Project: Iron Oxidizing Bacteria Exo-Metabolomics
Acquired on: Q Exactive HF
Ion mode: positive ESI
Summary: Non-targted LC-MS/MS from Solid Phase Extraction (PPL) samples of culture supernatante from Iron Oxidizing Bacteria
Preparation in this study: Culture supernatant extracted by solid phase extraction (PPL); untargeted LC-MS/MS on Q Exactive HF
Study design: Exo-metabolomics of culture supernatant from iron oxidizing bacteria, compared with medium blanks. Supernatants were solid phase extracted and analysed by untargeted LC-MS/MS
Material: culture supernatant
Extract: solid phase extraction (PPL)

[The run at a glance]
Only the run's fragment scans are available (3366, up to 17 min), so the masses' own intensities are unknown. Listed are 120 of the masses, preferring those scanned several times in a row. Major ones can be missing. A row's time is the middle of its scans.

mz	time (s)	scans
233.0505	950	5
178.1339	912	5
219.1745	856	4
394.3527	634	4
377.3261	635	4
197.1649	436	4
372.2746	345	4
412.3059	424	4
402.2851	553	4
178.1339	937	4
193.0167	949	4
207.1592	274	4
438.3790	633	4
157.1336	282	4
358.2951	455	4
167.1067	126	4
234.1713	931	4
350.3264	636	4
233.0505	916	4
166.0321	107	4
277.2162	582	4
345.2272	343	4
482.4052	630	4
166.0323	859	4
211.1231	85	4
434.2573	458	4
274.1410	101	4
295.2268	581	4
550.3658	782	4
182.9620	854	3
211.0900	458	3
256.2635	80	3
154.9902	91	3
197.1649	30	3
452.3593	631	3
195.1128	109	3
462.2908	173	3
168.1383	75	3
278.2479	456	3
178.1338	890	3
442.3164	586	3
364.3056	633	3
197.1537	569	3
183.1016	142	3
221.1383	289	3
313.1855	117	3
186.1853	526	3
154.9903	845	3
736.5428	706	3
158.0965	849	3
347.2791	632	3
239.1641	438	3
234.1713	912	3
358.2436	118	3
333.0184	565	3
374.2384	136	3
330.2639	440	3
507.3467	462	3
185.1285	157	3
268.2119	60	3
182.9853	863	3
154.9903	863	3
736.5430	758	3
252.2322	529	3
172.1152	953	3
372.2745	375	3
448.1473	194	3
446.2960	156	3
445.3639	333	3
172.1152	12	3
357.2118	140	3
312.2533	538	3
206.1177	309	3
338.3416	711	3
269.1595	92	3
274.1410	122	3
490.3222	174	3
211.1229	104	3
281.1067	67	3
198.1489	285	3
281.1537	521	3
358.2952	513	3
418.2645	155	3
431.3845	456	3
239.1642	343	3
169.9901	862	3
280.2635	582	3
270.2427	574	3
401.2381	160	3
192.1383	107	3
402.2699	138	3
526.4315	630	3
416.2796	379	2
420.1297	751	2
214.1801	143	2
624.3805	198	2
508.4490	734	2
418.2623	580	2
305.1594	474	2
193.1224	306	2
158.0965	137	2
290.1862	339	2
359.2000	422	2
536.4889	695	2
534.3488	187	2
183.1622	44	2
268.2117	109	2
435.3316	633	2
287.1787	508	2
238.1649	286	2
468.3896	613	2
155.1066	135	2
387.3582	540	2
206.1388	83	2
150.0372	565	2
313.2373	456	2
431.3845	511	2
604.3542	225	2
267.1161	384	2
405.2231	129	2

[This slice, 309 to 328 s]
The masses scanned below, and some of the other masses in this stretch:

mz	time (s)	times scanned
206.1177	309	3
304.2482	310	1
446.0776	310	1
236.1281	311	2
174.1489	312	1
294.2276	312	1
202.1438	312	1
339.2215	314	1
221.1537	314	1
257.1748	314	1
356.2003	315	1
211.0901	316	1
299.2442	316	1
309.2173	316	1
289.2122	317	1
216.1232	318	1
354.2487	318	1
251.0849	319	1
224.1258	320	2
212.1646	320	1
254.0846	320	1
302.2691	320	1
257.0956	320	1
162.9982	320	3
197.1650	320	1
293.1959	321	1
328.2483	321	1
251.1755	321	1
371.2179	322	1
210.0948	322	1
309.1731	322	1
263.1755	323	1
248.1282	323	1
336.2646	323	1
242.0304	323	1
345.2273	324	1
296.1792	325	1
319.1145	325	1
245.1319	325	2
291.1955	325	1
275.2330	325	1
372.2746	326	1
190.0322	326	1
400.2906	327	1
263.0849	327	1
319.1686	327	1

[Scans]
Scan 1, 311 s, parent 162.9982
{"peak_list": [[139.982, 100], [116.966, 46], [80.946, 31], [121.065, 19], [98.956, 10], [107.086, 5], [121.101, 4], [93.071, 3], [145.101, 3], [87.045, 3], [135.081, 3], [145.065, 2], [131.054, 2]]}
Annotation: Likely inorganic or metal-containing ion. (p = 0.80)

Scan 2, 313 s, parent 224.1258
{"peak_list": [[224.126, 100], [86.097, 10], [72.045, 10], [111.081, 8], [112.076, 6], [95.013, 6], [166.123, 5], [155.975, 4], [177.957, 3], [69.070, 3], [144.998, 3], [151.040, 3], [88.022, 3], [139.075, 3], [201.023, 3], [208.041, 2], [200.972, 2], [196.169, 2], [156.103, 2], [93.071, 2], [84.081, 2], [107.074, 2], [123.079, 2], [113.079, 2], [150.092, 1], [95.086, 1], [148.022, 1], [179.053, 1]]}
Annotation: Likely formula C10H19NO3 ([M+Na]+, ion C10H19NNaO3+). Another ion of the same compound would help confirm this. (p = 0.92).
Peak assignments: 69.070 C5H9+ | 72.045 C3H6NO+ | 84.081 C5H10N+ | 86.097 C5H12N+ | 93.071 C7H9+ | 95.013 C5H3O2+ | 95.086 C7H11+ | 107.074 C7H9N+• | 111.081 C7H11O+ | 112.076 C6H10NO+ | 139.075 C8H11O2+ | 150.092 C9H12NO+ | 156.103 C8H14NO2+ | 166.123 C10H16NO+ | 224.126 C10H19NNaO3+ precursor

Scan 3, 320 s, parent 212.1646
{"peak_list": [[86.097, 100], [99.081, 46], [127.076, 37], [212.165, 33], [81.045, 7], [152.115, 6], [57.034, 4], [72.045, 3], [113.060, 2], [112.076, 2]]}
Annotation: Composition C12H22NO2+; not identified further. (p = 1.00).
Peak assignments: 57.034 C3H5O+ | 86.097 C5H12N+ | 99.081 C6H11O+ | 127.076 C7H11O2+ | 212.165 C12H22NO2+ precursor

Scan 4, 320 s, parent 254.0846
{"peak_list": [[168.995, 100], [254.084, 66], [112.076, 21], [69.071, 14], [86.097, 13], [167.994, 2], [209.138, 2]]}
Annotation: Ion formula probably C12H16NO3S+. (p = 0.65).
Peak assignments: 69.071 C5H9+ | 86.097 C5H12N+ | 112.076 C6H10NO+ | 168.995 C7H5O3S+ | 254.084 C12H16NO3S+ precursor

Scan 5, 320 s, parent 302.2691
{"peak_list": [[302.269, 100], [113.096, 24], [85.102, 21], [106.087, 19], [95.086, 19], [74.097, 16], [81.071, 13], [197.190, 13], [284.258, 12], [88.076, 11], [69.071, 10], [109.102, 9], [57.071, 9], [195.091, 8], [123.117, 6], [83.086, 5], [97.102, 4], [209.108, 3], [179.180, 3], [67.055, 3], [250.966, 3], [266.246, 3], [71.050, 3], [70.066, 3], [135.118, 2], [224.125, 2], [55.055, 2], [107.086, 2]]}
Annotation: Composition C17H36NO3+; not identified further. (p = 1.00).
Peak assignments: 55.055 C4H7+ | 57.071 C4H9+ | 67.055 C5H7+ | 69.071 C5H9+ | 71.050 C4H7O+ | 81.071 C6H9+ | 83.086 C6H11+ | 85.102 C6H13+ | 95.086 C7H11+ | 97.102 C7H13+ | 107.086 C8H11+ | 109.102 C8H13+ | 113.096 C7H13O+ | 123.117 C9H15+ | 135.118 C10H15+ | 197.190 C13H25O+ | 284.258 C17H34NO2+ | 302.269 C17H36NO3+ precursor

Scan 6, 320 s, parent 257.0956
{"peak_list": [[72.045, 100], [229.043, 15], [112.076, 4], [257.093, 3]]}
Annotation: Ion formula probably C11H17N2O3S+. (p = 0.56).
Peak assignments: 72.045 C3H6NO+

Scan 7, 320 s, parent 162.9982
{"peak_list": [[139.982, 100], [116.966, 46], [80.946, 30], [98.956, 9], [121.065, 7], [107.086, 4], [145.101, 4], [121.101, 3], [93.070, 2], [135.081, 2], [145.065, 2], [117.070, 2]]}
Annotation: Likely inorganic or metal-containing ion. (p = 0.80)

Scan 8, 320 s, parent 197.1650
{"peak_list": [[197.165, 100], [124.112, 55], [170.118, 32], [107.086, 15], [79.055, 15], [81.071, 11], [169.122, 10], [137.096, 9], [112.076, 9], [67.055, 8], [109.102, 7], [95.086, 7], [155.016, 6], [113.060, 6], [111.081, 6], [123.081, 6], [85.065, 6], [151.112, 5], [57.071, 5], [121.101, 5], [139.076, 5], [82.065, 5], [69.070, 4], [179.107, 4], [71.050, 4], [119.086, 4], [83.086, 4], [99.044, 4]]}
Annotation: Ion formula probably C11H21N2O+. This spectrum alone may not be enough to confirm it. (p = 0.73).
Peak assignments: 57.071 C4H9+ | 67.055 C5H7+ | 69.070 C5H9+ | 71.050 C4H7O+ | 79.055 C6H7+ | 81.071 C6H9+ | 82.065 C5H8N+ | 83.086 C6H11+ | 85.065 C5H9O+ | 95.086 C7H11+ | 107.086 C8H11+ | 109.102 C8H13+ | 111.081 C7H11O+ | 112.076 C6H10NO+ | 119.086 C9H11+ | 121.101 C9H13+ | 123.081 C8H11O+ | 124.112 C8H14N+ | 137.096 C9H13O+ | 151.112 C10H15O+ | 197.165 C11H21N2O+ precursor

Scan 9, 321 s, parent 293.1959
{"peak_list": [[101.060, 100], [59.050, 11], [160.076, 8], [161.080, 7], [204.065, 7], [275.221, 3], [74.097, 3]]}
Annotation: Composition C14H29O6+; not identified further. (p = 0.99).
Peak assignments: 59.050 C3H7O+ | 101.060 C5H9O2+

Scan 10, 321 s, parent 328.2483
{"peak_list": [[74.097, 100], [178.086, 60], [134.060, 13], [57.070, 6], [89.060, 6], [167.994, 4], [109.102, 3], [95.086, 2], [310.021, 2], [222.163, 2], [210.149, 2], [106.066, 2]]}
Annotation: [M+H]+ of C18H33NO4; best candidate, uncertain: 10-nitrooleic acid, CCCCCCCCC(=CCCCCCCCC(=O)O)[N+](=O)[O-]. (p = 0.54). Class: Fatty Acyls.
Peak assignments: 57.070 C4H9+ | 74.097 C4H12N+ | 134.060 C8H8NO+ | 178.086 C10H12NO2+
Candidates for C18H33NO4 [M+H]+, with the chance of each: 0.54 10-nitrooleic acid, CCCCCCCCC(=CCCCCCCCC(=O)O)[N+](=O)[O-] | 0.06 9-nitrooctadecenoic acid, CCCCCCCCC=C(CCCCCCCC(=O)O)[N+](=O)[O-] | 0.40 other

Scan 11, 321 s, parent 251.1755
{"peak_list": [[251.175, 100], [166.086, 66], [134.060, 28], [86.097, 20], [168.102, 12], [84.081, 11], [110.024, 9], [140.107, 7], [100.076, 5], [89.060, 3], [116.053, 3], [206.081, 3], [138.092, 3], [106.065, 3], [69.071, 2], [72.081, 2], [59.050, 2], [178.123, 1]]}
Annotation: Likely formula C14H22N2O2 ([M+H]+, ion C14H23N2O2+). (p = 0.75).
Peak assignments: 84.081 C5H10N+ | 86.097 C5H12N+ | 100.076 C5H10NO+ | 110.024 C5H4NO2+ | 134.060 C8H8NO+ | 140.107 C8H14NO+ | 166.086 C9H12NO2+ | 168.102 C9H14NO2+ | 251.175 C14H23N2O2+ precursor
Candidates for C14H22N2O2 [M+H]+, with the chance of each: 0.44 1,4-di(piperidin-1-yl)but-2-ene-1,4-dione, O=C(C=CC(=O)N1CCCCC1)N1CCCCC1 | 0.05 1,4-bis(2-methylpyrrolidin-1-yl)but-2-ene-1,4-dione, CC1CCCN1C(=O)C=CC(=O)N1CCCC1C | 0.51 other

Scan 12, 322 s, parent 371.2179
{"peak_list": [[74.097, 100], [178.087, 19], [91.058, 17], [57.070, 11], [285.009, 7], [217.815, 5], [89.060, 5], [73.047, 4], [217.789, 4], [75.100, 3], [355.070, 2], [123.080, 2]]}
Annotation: By mass alone: 89.060 C4H9O2+, 74.097 C4H12N+, 57.070 C4H9+. Candidate ion formulas, none certain: C18H31N2O6+, score 0.41. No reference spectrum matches.

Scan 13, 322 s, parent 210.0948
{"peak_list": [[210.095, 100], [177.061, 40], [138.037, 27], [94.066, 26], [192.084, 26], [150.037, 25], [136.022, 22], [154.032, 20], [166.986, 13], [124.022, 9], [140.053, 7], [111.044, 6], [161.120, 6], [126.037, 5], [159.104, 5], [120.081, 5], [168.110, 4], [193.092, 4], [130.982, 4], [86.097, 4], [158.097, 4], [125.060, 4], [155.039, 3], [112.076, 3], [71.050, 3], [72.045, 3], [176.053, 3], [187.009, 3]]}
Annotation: Ion formula probably C11H16NOS+. (p = 0.82).
Peak assignments: 71.050 C4H7O+ | 72.045 C3H6NO+ | 86.097 C5H12N+ | 94.066 C6H8N+ | 112.076 C6H10NO+ | 120.081 C8H10N+ | 124.022 C6H6NS+ | 126.037 C6H8NS+ | 136.022 C7H6NS+ | 138.037 C7H8NS+ | 140.053 C7H10NS+ | 150.037 C8H8NS+ | 154.032 C7H8NOS+ | 158.097 C11H12N+ | 159.104 C11H13N+• | 161.120 C11H15N+• | 176.053 C10H10NS+ | 177.061 C10H11NS+• | 192.084 C11H14NS+ | 193.092 C11H15NS+• | 210.095 C11H16NOS+ precursor

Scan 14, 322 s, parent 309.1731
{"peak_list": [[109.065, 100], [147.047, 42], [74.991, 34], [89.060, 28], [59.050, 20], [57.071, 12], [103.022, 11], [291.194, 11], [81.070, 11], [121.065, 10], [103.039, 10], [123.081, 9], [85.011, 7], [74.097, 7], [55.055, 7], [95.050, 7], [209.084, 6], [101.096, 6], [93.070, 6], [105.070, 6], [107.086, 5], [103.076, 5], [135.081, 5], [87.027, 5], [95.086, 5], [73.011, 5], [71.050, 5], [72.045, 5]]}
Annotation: Candidate ion formulas, none certain: C14H29O5S+, score 0.80. The first would be C14H28O5S as [M+H]+. Assuming C14H29O5S+: assigned product ions: 209.084 C8H17O4S+, 147.047 C6H11O2S+, 135.081 C9H11O+, 123.081 C8H11O+, 121.065 C8H9O+, 109.065 C7H9O+, 107.086 C8H11+, 105.070 C8H9+, 103.076 C5H11O2+, 103.039 C4H7O3+, 103.022 C4H7OS+, 101.096 C6H13O+, 95.086 C7H11+, 95.050 C6H7O+, 93.070 C7H9+, 89.060 C4H9O2+, 87.027 C4H7S+, 85.011 C4H5S+, 81.070 C6H9+, 74.991 C2H3OS+, 73.011 C3H5S+, 71.050 C4H7O+, 59.050 C3H7O+, 57.071 C4H9+, 55.055 C4H7+. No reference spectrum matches.

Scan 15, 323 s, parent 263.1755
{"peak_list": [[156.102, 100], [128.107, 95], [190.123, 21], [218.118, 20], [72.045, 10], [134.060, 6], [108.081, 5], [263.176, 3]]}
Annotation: Composition C15H23N2O2+; not identified further. (p = 0.99). Class: Benzene and substituted derivatives.
Peak assignments: 72.045 C3H6NO+ | 108.081 C7H10N+ | 128.107 C7H14NO+ | 134.060 C8H8NO+ | 156.102 C8H14NO2+ | 190.123 C12H16NO+ | 218.118 C13H16NO2+ | 263.176 C15H23N2O2+ precursor

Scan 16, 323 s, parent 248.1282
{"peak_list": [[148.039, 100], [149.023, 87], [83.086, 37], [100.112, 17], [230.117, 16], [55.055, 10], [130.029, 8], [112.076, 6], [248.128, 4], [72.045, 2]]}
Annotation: Likely 2-(cyclohexylcarbamoyl)benzoic acid, O=C(O)c1ccccc1C(=O)NC1CCCCC1 (C14H17NO3, [M+H]+). (p = 0.76). Class: Benzene and substituted derivatives.
Peak assignments: 55.055 C4H7+ | 83.086 C6H11+ from *C1CCCCC1 | 100.112 C6H14N+ from *NC1CCCCC1 | 112.076 C6H10NO+ | 148.039 C8H6NO2+ | 149.023 C8H5O3+ from *C(=O)c1ccccc1C(=O)O | 230.117 C14H16NO2+ | 248.128 C14H18NO3+ precursor
Candidates for C14H17NO3 [M+H]+, with the chance of each: 0.76 2-(cyclohexylcarbamoyl)benzoic acid, O=C(O)c1ccccc1C(=O)NC1CCCCC1 | 0.24 other

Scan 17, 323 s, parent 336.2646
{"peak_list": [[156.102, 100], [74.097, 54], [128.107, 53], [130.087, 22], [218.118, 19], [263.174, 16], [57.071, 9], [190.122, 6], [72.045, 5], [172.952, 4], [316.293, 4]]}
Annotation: Candidate ion formulas, none certain: C19H34N3O2+, score 0.90. The first would be C19H33N3O2 as [M+H]+. Assuming C19H34N3O2+: assigned ions: 190.122 C12H16NO+, 156.102 C8H14NO2+, 130.087 C6H12NO2+, 128.107 C7H14NO+, 74.097 C4H12N+, 72.045 C3H6NO+, 57.071 C4H9+. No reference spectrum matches.

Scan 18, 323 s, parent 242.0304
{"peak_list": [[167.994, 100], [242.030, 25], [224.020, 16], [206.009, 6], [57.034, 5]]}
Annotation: [M+H]+ of C10H11NO2S2; best candidate, uncertain: 3-(1,3-benzothiazol-2-ylsulfanyl)propane-1,2-diol, OCC(O)CSc1nc2ccccc2s1. (p = 0.69). Class: Benzothiazoles.
Peak assignments: 57.034 C3H5O+ | 167.994 C7H6NS2+ | 206.009 C10H8NS2+ | 224.020 C10H10NOS2+ | 242.030 C10H12NO2S2+ precursor
Candidates for C10H11NO2S2 [M+H]+, with the chance of each: 0.69 3-(1,3-benzothiazol-2-ylsulfanyl)propane-1,2-diol, OCC(O)CSc1nc2ccccc2s1 | 0.31 other

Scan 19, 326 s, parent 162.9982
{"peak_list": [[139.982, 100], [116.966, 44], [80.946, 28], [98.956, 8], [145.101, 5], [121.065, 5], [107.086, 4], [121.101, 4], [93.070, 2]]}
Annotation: Likely inorganic or metal-containing ion. (p = 0.80)

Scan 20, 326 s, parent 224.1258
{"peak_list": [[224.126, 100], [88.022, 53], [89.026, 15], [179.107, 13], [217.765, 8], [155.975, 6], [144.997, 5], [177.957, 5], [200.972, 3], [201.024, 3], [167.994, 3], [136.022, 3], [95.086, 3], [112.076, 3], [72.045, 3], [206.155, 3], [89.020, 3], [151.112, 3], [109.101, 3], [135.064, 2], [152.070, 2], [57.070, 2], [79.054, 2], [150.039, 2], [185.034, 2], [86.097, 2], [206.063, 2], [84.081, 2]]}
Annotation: By mass alone: 112.076 C6H10NO+, 95.086 C7H11+, 72.045 C3H6NO+. No confident formula. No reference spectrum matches.

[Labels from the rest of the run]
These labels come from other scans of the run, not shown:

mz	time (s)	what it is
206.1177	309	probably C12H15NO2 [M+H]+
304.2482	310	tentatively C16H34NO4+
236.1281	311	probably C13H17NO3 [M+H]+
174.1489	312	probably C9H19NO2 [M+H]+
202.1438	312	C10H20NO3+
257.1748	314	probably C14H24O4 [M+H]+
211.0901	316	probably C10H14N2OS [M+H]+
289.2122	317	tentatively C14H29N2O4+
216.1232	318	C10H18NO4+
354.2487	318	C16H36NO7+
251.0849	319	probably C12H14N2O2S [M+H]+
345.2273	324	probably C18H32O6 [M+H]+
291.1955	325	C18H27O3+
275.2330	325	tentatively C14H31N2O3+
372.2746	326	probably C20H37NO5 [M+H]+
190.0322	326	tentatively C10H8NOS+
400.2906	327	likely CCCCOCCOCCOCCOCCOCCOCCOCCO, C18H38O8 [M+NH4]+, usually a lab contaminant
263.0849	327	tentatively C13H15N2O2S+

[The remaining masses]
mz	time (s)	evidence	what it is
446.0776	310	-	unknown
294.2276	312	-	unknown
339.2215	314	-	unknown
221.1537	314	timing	probably [M+H-2H2O]+ of the molecule that gives 257.1748 (C14H24O4)
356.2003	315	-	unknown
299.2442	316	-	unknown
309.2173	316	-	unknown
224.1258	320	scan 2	probably C10H19NO3 [M+Na]+
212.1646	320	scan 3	C12H22NO2+
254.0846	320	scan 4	tentatively C12H16NO3S+
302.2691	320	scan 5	C17H36NO3+
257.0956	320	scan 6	tentatively C11H17N2O3S+
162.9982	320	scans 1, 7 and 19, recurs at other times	probably an inorganic or metal-containing ion (perhaps background, or a peak's tail)
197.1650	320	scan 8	tentatively C11H21N2O+
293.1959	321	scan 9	C14H29O6+
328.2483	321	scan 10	tentatively 10-nitrooleic acid, C18H33NO4 [M+H]+
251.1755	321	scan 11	probably C14H22N2O2 [M+H]+
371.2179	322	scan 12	unknown
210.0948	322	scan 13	tentatively C11H16NOS+
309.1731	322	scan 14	unknown
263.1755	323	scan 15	C15H23N2O2+
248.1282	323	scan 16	likely 2-(cyclohexylcarbamoyl)benzoic acid, C14H17NO3 [M+H]+
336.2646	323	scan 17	unknown
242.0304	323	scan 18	tentatively 3-(1,3-benzothiazol-2-ylsulfanyl)propane-1,2-diol, C10H11NO2S2 [M+H]+, usually a lab contaminant
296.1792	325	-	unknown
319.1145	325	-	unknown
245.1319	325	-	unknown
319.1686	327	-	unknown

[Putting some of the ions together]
- At 314 s, 2 masses probably come from one molecule, C14H24O4: 257.1748 [M+H]+ and 221.1537 [M+H-2H2O]+.